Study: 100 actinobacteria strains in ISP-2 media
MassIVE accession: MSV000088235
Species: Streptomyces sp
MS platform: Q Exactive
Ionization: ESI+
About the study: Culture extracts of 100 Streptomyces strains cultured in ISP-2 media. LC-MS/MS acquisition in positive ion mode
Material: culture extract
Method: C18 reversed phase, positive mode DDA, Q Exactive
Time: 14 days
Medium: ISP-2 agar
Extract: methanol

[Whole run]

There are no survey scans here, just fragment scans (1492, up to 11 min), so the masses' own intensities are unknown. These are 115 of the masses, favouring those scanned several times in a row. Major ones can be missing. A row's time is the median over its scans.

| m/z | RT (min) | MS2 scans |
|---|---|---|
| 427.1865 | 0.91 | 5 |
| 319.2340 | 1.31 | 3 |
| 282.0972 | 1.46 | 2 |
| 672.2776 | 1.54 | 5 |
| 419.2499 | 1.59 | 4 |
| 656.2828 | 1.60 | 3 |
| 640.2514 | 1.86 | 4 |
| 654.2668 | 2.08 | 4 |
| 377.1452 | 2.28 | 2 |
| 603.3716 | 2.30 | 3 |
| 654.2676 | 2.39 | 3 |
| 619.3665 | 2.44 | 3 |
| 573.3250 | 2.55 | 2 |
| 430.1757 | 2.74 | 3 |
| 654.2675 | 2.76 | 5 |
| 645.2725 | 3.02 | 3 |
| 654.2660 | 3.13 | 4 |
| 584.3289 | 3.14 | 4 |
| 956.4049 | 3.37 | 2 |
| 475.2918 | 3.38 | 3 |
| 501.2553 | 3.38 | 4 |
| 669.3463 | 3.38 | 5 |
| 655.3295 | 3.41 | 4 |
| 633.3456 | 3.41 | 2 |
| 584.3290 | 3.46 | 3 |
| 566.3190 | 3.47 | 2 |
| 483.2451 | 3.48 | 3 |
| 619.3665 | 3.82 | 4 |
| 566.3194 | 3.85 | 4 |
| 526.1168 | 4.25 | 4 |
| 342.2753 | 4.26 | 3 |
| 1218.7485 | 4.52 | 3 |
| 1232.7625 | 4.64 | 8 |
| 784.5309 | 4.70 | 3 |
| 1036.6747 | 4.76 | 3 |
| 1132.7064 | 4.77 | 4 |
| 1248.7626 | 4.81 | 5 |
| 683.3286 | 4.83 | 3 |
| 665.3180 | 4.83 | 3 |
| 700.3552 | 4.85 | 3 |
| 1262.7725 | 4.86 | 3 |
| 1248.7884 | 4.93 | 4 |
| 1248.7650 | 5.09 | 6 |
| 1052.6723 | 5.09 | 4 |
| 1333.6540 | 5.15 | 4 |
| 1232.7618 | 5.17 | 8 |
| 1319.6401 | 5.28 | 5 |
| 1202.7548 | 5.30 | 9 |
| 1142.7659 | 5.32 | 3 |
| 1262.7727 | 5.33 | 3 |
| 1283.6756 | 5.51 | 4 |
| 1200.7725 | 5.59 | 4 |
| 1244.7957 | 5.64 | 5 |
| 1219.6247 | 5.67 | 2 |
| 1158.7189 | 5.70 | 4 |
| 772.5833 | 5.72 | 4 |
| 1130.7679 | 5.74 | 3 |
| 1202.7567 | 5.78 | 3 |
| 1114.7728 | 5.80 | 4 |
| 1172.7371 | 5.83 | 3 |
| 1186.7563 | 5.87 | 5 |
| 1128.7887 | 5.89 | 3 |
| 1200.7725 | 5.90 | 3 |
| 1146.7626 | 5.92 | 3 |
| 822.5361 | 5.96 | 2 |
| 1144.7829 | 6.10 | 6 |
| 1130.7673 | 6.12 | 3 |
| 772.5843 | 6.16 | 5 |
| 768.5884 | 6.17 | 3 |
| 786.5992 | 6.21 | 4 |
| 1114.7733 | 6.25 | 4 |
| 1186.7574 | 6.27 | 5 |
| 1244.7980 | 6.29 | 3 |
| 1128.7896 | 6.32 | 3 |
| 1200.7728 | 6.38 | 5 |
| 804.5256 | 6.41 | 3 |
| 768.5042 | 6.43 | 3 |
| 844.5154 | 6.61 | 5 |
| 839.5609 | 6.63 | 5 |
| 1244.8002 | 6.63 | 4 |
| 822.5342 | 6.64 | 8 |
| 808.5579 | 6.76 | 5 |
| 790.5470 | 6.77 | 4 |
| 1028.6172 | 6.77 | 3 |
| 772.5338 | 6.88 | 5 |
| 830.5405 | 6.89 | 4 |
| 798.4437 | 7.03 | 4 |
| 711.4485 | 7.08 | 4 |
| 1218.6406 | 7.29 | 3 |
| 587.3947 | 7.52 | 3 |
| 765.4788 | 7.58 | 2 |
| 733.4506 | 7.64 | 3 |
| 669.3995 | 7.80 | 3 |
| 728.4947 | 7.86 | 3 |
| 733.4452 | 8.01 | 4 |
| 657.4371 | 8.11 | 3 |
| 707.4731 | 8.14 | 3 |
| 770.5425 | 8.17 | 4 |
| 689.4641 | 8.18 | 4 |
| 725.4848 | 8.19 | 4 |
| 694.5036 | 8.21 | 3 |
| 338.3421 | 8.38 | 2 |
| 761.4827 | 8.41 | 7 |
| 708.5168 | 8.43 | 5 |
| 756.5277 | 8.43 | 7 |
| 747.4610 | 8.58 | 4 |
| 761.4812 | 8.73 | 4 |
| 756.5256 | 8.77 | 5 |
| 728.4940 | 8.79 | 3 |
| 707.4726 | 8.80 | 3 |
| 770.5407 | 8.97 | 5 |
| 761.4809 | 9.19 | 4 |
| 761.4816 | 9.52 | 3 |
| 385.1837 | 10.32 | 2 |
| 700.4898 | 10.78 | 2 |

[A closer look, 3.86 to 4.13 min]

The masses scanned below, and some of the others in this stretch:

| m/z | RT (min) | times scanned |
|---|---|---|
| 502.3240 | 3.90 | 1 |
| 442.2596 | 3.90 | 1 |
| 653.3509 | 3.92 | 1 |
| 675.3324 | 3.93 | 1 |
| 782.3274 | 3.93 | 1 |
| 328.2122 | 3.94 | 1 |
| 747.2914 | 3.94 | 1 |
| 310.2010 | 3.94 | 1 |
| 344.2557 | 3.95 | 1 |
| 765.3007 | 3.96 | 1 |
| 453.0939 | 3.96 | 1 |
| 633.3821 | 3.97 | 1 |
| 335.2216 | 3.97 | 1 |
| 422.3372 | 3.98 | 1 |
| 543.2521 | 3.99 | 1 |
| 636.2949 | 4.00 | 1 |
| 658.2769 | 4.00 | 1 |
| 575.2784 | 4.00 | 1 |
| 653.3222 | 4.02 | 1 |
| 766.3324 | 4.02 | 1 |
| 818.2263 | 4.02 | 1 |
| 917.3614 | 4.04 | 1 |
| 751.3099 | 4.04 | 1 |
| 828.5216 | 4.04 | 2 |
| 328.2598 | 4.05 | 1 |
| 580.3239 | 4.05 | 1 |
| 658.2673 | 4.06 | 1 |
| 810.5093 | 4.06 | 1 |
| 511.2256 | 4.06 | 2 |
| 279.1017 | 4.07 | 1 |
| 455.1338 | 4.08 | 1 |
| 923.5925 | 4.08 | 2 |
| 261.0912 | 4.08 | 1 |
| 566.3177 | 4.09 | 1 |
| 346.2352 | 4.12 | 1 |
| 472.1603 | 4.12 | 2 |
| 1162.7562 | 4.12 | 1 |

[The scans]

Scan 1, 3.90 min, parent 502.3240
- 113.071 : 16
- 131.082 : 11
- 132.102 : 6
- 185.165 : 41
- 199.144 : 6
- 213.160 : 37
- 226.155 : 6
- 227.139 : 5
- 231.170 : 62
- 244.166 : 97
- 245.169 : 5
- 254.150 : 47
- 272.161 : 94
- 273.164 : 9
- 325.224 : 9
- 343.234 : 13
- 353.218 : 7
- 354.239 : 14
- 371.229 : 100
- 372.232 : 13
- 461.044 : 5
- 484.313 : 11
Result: C23H44N5O7+; most likely C23H43N5O7 as [M+H]+. No structure assigned.
Peaks: m/z 113.071 C5H9N2O+; m/z 131.082 C5H11N2O2+; m/z 132.102 C6H14NO2+; m/z 185.165 C10H21N2O+; m/z 199.144 C10H19N2O2+; m/z 213.160 C11H21N2O2+; m/z 226.155 C11H20N3O2+; m/z 227.139 C11H19N2O3+; m/z 231.170 C11H23N2O3+; m/z 244.166 C11H22N3O3+; m/z 254.150 C12H20N3O3+; m/z 272.161 C12H22N3O4+; m/z 325.224 C16H29N4O3+; m/z 343.234 C16H31N4O4+; m/z 353.218 C17H29N4O4+; m/z 354.239 C18H32N3O4+; m/z 371.229 C17H31N4O5+; m/z 484.313 C23H42N5O6+ (H2O lost)

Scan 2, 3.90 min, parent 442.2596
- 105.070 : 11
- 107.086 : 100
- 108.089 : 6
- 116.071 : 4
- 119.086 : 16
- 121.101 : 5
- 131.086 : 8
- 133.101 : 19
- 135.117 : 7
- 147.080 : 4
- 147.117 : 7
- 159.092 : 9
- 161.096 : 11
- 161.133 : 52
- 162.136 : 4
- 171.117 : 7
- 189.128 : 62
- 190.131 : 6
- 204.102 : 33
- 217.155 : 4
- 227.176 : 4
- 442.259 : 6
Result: Best ion formula, uncertain: C26H36NO5+.
Peaks: m/z 105.070 C8H9+; m/z 107.086 C8H11+; m/z 116.071 C5H10NO2+; m/z 119.086 C9H11+; m/z 121.101 C9H13+; m/z 131.086 C10H11+; m/z 133.101 C10H13+; m/z 135.117 C10H15+; m/z 147.080 C10H11O+; m/z 147.117 C11H15+; m/z 161.096 C11H13O+; m/z 161.133 C12H17+; m/z 171.117 C13H15+; m/z 189.128 C13H17O+; m/z 204.102 C12H14NO2+; m/z 442.259 precursor

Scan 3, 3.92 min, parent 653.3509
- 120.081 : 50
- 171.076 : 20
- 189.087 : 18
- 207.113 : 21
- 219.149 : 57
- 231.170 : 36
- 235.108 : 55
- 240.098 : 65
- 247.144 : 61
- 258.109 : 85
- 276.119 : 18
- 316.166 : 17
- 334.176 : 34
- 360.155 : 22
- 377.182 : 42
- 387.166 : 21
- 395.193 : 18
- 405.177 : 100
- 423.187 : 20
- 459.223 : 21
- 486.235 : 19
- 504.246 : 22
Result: C30H49N6O10+; most likely C30H48N6O10 as [M+H]+. No structure assigned. Class: Carboxylic acids and derivatives.
Peaks: m/z 120.081 C8H10N+; m/z 171.076 C7H11N2O3+; m/z 189.087 C7H13N2O4+; m/z 207.113 C11H15N2O2+; m/z 219.149 C13H19N2O+; m/z 231.170 C11H23N2O3+; m/z 235.108 C12H15N2O3+; m/z 240.098 C10H14N3O4+; m/z 247.144 C14H19N2O2+; m/z 258.109 C10H16N3O5+; m/z 276.119 C10H18N3O6+; m/z 316.166 C17H22N3O3+; m/z 334.176 C17H24N3O4+; m/z 360.155 C18H22N3O5+; m/z 377.182 C18H25N4O5+; m/z 423.187 C19H27N4O7+; m/z 486.235 C23H36NO10+; m/z 504.246 C24H34N5O7+

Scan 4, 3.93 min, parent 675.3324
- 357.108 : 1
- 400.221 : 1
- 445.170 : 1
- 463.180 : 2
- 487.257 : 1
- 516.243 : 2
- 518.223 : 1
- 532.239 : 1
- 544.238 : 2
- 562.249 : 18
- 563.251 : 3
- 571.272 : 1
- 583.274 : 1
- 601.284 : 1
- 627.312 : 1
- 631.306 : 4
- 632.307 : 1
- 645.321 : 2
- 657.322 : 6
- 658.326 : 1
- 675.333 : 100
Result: Elutes with scan 3, and together they fit one molecule, C30H48N6O10, as [M+H]+ there and [M+Na]+ here. That would make the ion C30H48N6NaO10+.
Peaks: m/z 400.221 C20H31N3NaO4+; m/z 463.180 C19H28N4NaO8+; m/z 516.243 C23H35N5NaO7+; m/z 518.223 C22H33N5NaO8+; m/z 544.238 C24H35N5NaO8+; m/z 562.249 C24H37N5NaO9+; m/z 601.284 C28H42N4NaO9+ (C2H6N2O lost); m/z 631.306 C28H44N6NaO9+ (C2H4O lost); m/z 645.321 C29H46N6NaO9+ (CH2O lost); m/z 657.322 C30H46N6NaO9+ (H2O lost); m/z 675.333 precursor

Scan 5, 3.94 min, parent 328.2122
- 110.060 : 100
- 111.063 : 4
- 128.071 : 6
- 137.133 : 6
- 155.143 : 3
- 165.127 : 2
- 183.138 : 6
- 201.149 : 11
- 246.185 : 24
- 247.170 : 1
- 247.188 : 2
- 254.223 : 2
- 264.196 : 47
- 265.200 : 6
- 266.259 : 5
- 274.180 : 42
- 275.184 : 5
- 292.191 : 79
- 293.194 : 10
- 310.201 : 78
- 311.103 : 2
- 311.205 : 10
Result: Ion formula C17H30NO5+; adduct and structure open.
Peaks: m/z 110.060 C6H8NO+; m/z 128.071 C6H10NO2+; m/z 137.133 C10H17+; m/z 183.138 C11H19O2+; m/z 201.149 C11H21O3+; m/z 246.185 C16H24NO+; m/z 264.196 C16H26NO2+ (CH2O2 + H2O lost); m/z 274.180 C17H24NO2+ (3 H2O lost); m/z 292.191 C17H26NO3+ (2 H2O lost); m/z 310.201 C17H28NO4+ (H2O lost)

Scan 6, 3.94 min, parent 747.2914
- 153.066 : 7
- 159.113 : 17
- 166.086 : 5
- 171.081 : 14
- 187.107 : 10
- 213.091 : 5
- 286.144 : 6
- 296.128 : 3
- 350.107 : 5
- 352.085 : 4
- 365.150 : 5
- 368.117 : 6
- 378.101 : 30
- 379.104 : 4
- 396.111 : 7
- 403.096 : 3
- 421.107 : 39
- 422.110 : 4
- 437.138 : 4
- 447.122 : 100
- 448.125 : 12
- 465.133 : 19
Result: By mass alone: 166.086 C9H12NO2+, 159.113 C7H15N2O2+, 153.066 C7H9N2O2+. Candidate ion formulas, none certain: C43H43N2O10+, score 0.23. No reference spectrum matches.

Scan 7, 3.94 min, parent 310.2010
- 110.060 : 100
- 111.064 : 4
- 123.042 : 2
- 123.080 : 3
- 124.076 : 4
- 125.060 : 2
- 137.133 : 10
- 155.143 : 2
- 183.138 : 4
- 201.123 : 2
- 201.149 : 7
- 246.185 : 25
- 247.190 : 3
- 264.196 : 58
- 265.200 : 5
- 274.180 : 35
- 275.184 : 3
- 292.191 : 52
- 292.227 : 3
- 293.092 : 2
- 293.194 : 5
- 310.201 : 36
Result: Ion formula C17H28NO4+; adduct and structure open.
Peaks: m/z 110.060 C6H8NO+; m/z 124.076 C7H10NO+; m/z 137.133 C10H17+; m/z 183.138 C11H19O2+; m/z 201.149 C11H21O3+; m/z 246.185 C16H24NO+ (CH2O2 + H2O lost); m/z 264.196 C16H26NO2+ (CH2O2 lost); m/z 274.180 C17H24NO2+ (2 H2O lost); m/z 292.191 C17H26NO3+ (H2O lost); m/z 310.201 precursor

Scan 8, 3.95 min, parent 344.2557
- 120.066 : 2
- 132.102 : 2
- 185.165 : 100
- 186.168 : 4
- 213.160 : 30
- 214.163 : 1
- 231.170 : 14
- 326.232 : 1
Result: Tentatively Ile-Val-Leu, CCC(C)C(N)C(=O)NC(C(=O)NC(CC(C)C)C(=O)O)C(C)C or a related isomer (C17H33N3O4, [M+H]+). Class: Polypeptides.
Peaks: m/z 185.165 C10H21N2O+; m/z 213.160 C11H21N2O2+; m/z 231.170 C11H23N2O3+

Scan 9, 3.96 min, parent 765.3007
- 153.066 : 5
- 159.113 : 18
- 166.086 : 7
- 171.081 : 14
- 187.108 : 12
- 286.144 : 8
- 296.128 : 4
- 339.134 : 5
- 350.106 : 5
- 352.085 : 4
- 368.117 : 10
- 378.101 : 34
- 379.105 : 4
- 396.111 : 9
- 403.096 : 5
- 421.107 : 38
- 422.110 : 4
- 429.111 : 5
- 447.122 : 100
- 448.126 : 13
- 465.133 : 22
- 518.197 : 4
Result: By mass alone: 166.086 C9H12NO2+, 159.113 C7H15N2O2+, 153.066 C7H9N2O2+. Formula: undetermined. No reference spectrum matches.

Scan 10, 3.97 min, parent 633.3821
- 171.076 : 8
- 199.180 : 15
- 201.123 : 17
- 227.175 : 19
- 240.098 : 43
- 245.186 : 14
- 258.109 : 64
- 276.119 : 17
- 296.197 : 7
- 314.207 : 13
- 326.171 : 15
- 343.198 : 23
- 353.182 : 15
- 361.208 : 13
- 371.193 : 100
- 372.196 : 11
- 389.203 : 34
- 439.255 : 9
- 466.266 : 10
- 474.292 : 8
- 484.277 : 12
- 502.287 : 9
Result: Best ion formula, uncertain: C28H53N6O10+.
Peaks: m/z 171.076 C7H11N2O3+; m/z 199.180 C11H23N2O+; m/z 201.123 C9H17N2O3+; m/z 227.175 C12H23N2O2+; m/z 240.098 C10H14N3O4+; m/z 245.186 C12H25N2O3+; m/z 258.109 C10H16N3O5+; m/z 276.119 C10H18N3O6+; m/z 296.197 C15H26N3O3+; m/z 314.207 C15H28N3O4+; m/z 326.171 C15H24N3O5+; m/z 343.198 C15H27N4O5+; m/z 353.182 C16H25N4O5+; m/z 361.208 C15H29N4O6+; m/z 371.193 C16H27N4O6+; m/z 389.203 C16H29N4O7+; m/z 466.266 C21H40NO10+; m/z 474.292 C21H40N5O7+; m/z 484.277 C22H38N5O7+; m/z 502.287 C22H40N5O8+

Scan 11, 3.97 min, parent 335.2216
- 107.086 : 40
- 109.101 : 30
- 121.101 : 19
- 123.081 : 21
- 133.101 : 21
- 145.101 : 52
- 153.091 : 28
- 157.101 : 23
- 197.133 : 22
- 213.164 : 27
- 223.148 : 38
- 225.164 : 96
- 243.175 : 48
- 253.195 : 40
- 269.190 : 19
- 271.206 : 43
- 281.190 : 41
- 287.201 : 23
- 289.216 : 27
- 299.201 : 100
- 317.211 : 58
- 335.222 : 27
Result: C20H31O4+; most likely C20H30O4 as [M+H]+. No structure assigned.
Peaks: m/z 107.086 C8H11+; m/z 109.101 C8H13+; m/z 121.101 C9H13+; m/z 123.081 C8H11O+; m/z 133.101 C10H13+; m/z 145.101 C11H13+; m/z 153.091 C9H13O2+; m/z 157.101 C12H13+; m/z 213.164 C16H21+; m/z 223.148 C17H19+; m/z 225.164 C17H21+; m/z 243.175 C17H23O+ (C3H8O3 lost); m/z 253.195 C19H25+; m/z 269.190 C19H25O+; m/z 271.206 C19H27O+ (CH2O2 + H2O lost); m/z 281.190 C20H25O+ (3 H2O lost); m/z 287.201 C19H27O2+ (CH4O2 lost); m/z 289.216 C19H29O2+ (CH2O2 lost); m/z 299.201 C20H27O2+ (2 H2O lost); m/z 317.211 C20H29O3+ (H2O lost); m/z 335.222 precursor

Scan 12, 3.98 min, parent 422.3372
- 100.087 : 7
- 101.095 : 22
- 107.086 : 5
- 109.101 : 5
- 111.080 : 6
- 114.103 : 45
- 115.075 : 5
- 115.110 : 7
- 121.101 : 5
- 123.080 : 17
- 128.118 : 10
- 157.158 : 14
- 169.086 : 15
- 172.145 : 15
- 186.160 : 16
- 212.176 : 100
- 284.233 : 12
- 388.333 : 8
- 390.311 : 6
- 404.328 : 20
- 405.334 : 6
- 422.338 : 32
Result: Best ion formula, uncertain: C24H44N3O3+.
Peaks: m/z 100.087 C4H10N3+; m/z 107.086 C8H11+; m/z 109.101 C8H13+; m/z 111.080 C7H11O+; m/z 114.103 C5H12N3+; m/z 115.075 C6H11O2+; m/z 121.101 C9H13+; m/z 123.080 C8H11O+; m/z 128.118 C6H14N3+; m/z 169.086 C9H13O3+; m/z 172.145 C8H18N3O+; m/z 186.160 C9H20N3O+; m/z 212.176 C11H22N3O+; m/z 284.233 C15H30N3O2+; m/z 390.311 C23H40N3O2+ (CH4O lost); m/z 404.328 C24H42N3O2+ (H2O lost); m/z 422.338 precursor

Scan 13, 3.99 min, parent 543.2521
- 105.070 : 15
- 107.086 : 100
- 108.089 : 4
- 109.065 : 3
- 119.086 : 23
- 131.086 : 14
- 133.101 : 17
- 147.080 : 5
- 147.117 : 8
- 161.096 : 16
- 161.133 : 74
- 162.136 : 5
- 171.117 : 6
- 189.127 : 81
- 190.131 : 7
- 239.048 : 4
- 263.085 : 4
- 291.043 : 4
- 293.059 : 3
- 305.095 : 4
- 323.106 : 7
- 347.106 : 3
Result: By mass alone: 171.117 C13H15+, 161.133 C12H17+, 147.117 C11H15+, 133.101 C10H13+, 131.086 C10H11+, 119.086 C9H11+, 107.086 C8H11+, 105.070 C8H9+. Candidate ion formulas, none certain: C29H39N2O6S+, score 0.28. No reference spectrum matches.

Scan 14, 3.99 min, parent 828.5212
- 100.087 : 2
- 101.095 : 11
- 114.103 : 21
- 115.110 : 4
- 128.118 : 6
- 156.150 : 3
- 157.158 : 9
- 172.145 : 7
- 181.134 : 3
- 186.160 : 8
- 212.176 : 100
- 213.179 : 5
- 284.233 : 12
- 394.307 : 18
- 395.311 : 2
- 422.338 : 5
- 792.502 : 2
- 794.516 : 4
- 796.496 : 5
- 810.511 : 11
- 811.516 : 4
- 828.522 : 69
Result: Precursor loses H2O to 810.511. By mass alone: 172.145 C8H18N3O+, 128.118 C6H14N3+, 114.103 C5H12N3+. Formula: undetermined. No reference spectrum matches.

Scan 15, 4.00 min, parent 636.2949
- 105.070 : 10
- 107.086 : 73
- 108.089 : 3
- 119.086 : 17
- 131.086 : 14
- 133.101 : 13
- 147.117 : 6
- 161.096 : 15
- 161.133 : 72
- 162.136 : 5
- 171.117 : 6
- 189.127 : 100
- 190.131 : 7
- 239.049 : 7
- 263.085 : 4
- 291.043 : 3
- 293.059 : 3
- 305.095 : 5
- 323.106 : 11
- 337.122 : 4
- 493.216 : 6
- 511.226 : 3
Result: Best ion formula, uncertain: C31H46N3O9S+.
Peaks: m/z 105.070 C8H9+; m/z 107.086 C8H11+; m/z 119.086 C9H11+; m/z 131.086 C10H11+; m/z 133.101 C10H13+; m/z 147.117 C11H15+; m/z 161.096 C11H13O+; m/z 161.133 C12H17+; m/z 171.117 C13H15+; m/z 189.127 C13H17O+; m/z 493.216 C28H33N2O4S+
Chance of each structure for C31H45N3O9S [M+H]+: 0.20 4,5-Dihydrothiazinogeldanamycin, COc1c2c(O)c(c3c1NC(=O)CS3)NC(=O)C(C)=CCCC(OC)C(OC(N)=O)C(C)=CC(C)C(O)C(OC)CC(C)C2; 0.80 none of these

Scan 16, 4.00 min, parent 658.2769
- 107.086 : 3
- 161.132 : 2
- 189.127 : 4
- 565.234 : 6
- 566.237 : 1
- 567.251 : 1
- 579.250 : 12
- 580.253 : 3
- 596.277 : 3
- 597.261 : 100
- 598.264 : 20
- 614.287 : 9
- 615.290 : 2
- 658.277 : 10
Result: C31H45N3NaO9S+; most likely C31H45N3O9S as [M+Na]+. No structure assigned.
Peaks: m/z 565.234 C29H38N2NaO6S+ (C2H7NO3 lost); m/z 579.250 C30H40N2NaO6S+ (CH5NO3 lost); m/z 597.261 C30H42N2NaO7S+ (CH3NO2 lost); m/z 614.287 C30H45N3NaO7S+ (CO2 lost); m/z 658.277 precursor
Chance of each structure for C31H45N3O9S [M+Na]+: 0.46 4,5-Dihydrothiazinogeldanamycin, COc1c2c(O)c(c3c1NC(=O)CS3)NC(=O)C(C)=CCCC(OC)C(OC(N)=O)C(C)=CC(C)C(O)C(OC)CC(C)C2; 0.54 none of these

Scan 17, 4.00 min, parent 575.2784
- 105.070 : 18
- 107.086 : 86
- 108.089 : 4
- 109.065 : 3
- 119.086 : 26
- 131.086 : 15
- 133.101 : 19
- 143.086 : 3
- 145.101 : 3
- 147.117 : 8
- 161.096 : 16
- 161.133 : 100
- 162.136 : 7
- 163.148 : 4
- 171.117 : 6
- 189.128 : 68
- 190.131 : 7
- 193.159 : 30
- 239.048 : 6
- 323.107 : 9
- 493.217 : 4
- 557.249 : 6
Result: By mass alone: 171.117 C13H15+, 161.133 C12H17+, 147.117 C11H15+, 133.101 C10H13+, 131.086 C10H11+, 119.086 C9H11+, 107.086 C8H11+, 105.070 C8H9+. Candidate ion formulas, none certain: C30H43N2O7S+, score 0.30; C38H39O5+, score 0.23. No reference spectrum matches.

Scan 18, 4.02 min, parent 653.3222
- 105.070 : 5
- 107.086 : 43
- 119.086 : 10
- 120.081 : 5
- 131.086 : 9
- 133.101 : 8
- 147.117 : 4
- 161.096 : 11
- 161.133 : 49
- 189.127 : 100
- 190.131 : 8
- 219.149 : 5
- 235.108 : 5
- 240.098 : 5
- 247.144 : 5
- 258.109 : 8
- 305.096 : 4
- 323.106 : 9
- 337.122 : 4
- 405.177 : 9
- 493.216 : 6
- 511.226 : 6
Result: Appears at about the same time as scan 16, and together they fit one molecule, C31H45N3O9S, as [M+Na]+ there and [M+NH4]+ here. So this ion is probably C31H49N4O9S+.
Peaks: m/z 105.070 C8H9+; m/z 107.086 C8H11+; m/z 119.086 C9H11+; m/z 120.081 C8H10N+; m/z 131.086 C10H11+; m/z 133.101 C10H13+; m/z 161.096 C11H13O+; m/z 161.133 C12H17+; m/z 189.127 C13H17O+; m/z 219.149 C13H19N2O+; m/z 235.108 C12H15N2O3+; m/z 240.098 C10H14N3O4+; m/z 247.144 C14H19N2O2+; m/z 258.109 C10H16N3O5+; m/z 405.177 C19H25N4O6+; m/z 493.216 C28H33N2O4S+; m/z 511.226 C28H35N2O5S+

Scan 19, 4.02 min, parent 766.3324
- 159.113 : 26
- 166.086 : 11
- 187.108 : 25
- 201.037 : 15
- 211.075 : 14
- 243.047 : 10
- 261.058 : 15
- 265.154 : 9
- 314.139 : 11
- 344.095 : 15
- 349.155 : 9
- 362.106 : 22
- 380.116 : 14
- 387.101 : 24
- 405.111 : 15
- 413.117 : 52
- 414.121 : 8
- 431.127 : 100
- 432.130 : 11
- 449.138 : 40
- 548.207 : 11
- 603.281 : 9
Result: By mass alone: 166.086 C9H12NO2+, 159.113 C7H15N2O2+. Formula: undetermined. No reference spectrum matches.

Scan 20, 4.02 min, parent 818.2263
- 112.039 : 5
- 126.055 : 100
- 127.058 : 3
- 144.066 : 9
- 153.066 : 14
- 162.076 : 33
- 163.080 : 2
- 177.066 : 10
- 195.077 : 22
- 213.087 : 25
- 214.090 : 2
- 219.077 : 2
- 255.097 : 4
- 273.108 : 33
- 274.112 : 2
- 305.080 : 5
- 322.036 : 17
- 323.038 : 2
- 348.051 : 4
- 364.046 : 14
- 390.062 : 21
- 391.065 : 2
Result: By mass alone: 162.076 C6H12NO4+, 153.066 C7H9N2O2+, 144.066 C6H10NO3+, 126.055 C6H8NO2+. Formula: undetermined. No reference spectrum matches.

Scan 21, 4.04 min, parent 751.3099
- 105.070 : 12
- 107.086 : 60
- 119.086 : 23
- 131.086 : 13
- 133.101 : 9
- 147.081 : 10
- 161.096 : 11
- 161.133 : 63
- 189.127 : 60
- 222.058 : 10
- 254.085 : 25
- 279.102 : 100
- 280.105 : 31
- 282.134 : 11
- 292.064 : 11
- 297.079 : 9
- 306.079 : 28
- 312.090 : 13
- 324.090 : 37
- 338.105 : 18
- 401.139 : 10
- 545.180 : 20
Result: By mass alone: 161.133 C12H17+, 133.101 C10H13+, 131.086 C10H11+, 119.086 C9H11+, 107.086 C8H11+, 105.070 C8H9+. Candidate ion formulas, none certain: C40H51N2O8S2+, score 0.17. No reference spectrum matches.

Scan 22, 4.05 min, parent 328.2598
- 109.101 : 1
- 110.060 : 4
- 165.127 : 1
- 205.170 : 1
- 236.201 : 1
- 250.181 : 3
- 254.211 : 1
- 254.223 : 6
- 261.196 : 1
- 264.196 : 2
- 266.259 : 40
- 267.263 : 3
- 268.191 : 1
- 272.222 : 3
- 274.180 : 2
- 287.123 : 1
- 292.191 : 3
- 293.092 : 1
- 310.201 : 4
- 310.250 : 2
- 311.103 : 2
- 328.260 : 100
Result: Best ion formula, uncertain: C17H34N3O3+.
Peaks: m/z 110.060 C6H8NO+; m/z 250.181 C15H24NO2+; m/z 254.223 C14H28N3O+ (C3H6O2 lost); m/z 264.196 C16H26NO2+; m/z 266.259 C16H32N3+ (CH2O3 lost); m/z 272.222 C15H30NO3+ (C2H4N2 lost); m/z 310.250 C17H32N3O2+ (H2O lost); m/z 328.260 precursor

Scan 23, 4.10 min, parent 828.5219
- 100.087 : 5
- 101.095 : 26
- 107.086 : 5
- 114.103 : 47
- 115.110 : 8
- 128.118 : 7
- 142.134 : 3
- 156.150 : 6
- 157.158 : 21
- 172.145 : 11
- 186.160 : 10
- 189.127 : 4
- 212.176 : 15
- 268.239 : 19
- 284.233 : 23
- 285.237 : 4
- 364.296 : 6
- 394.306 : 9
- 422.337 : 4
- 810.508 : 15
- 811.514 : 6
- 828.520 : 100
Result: By mass alone: 172.145 C8H18N3O+, 156.150 C8H18N3+, 142.134 C7H16N3+, 128.118 C6H14N3+, 114.103 C5H12N3+, 107.086 C8H11+, 100.087 C4H10N3+. Formula: undetermined. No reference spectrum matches.

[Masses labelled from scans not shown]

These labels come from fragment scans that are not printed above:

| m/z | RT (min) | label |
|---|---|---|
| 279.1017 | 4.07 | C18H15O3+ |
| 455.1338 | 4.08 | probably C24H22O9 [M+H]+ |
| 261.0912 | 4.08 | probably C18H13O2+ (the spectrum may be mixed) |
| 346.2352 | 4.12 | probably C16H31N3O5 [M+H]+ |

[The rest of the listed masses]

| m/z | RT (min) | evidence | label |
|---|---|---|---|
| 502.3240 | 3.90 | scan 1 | probably C23H43N5O7 [M+H]+ |
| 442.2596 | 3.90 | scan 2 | tentatively C26H36NO5+ |
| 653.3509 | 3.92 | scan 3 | probably C30H48N6O10 [M+H]+ |
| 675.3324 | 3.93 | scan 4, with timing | probably [M+Na]+ of the molecule that gives 653.3509 (C30H48N6O10) |
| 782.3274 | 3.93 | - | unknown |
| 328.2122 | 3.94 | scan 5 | C17H30NO5+ |
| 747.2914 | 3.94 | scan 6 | unknown |
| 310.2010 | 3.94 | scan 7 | C17H28NO4+ |
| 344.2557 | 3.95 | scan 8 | tentatively Ile-Val-Leu or an isomer, C17H33N3O4 [M+H]+ |
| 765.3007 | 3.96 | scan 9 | unknown |
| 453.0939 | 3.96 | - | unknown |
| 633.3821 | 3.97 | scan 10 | tentatively C28H53N6O10+ |
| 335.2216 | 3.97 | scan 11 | probably C20H30O4 [M+H]+ |
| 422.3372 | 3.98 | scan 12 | tentatively C24H44N3O3+ |
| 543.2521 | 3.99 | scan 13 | unknown |
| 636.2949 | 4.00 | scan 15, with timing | probably [M+H]+ of the molecule that gives 653.3222 (C31H45N3O9S) |
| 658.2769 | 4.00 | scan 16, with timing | probably [M+Na]+ of the molecule that gives 653.3222 (C31H45N3O9S) |
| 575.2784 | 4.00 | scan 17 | unknown |
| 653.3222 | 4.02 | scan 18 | probably C31H45N3O9S [M+NH4]+ |
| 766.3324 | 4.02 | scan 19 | unknown |
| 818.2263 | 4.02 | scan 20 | unknown |
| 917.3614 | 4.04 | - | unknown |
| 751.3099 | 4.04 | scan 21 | unknown |
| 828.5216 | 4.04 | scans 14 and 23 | unknown |
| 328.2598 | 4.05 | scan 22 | tentatively C17H34N3O3+ |
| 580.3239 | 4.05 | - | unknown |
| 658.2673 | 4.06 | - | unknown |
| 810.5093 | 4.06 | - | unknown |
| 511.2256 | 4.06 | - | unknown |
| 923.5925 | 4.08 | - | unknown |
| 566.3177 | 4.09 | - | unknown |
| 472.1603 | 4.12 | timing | probably [M+NH4]+ of the molecule that gives 455.1338 (C24H22O9) |
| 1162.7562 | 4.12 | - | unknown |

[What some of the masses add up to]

- At 3.92 min, 2 masses probably come from one molecule, C30H48N6O10: 653.3509 [M+H]+ and 675.3324 [M+Na]+.
- At 4.02 min, 3 masses probably come from one molecule, C31H45N3O9S: 653.3222 [M+NH4]+, 636.2949 [M+H]+ and 658.2769 [M+Na]+.
- At 4.08 min, 2 masses probably come from one molecule, C24H22O9: 455.1338 [M+H]+ and 472.1603 [M+NH4]+.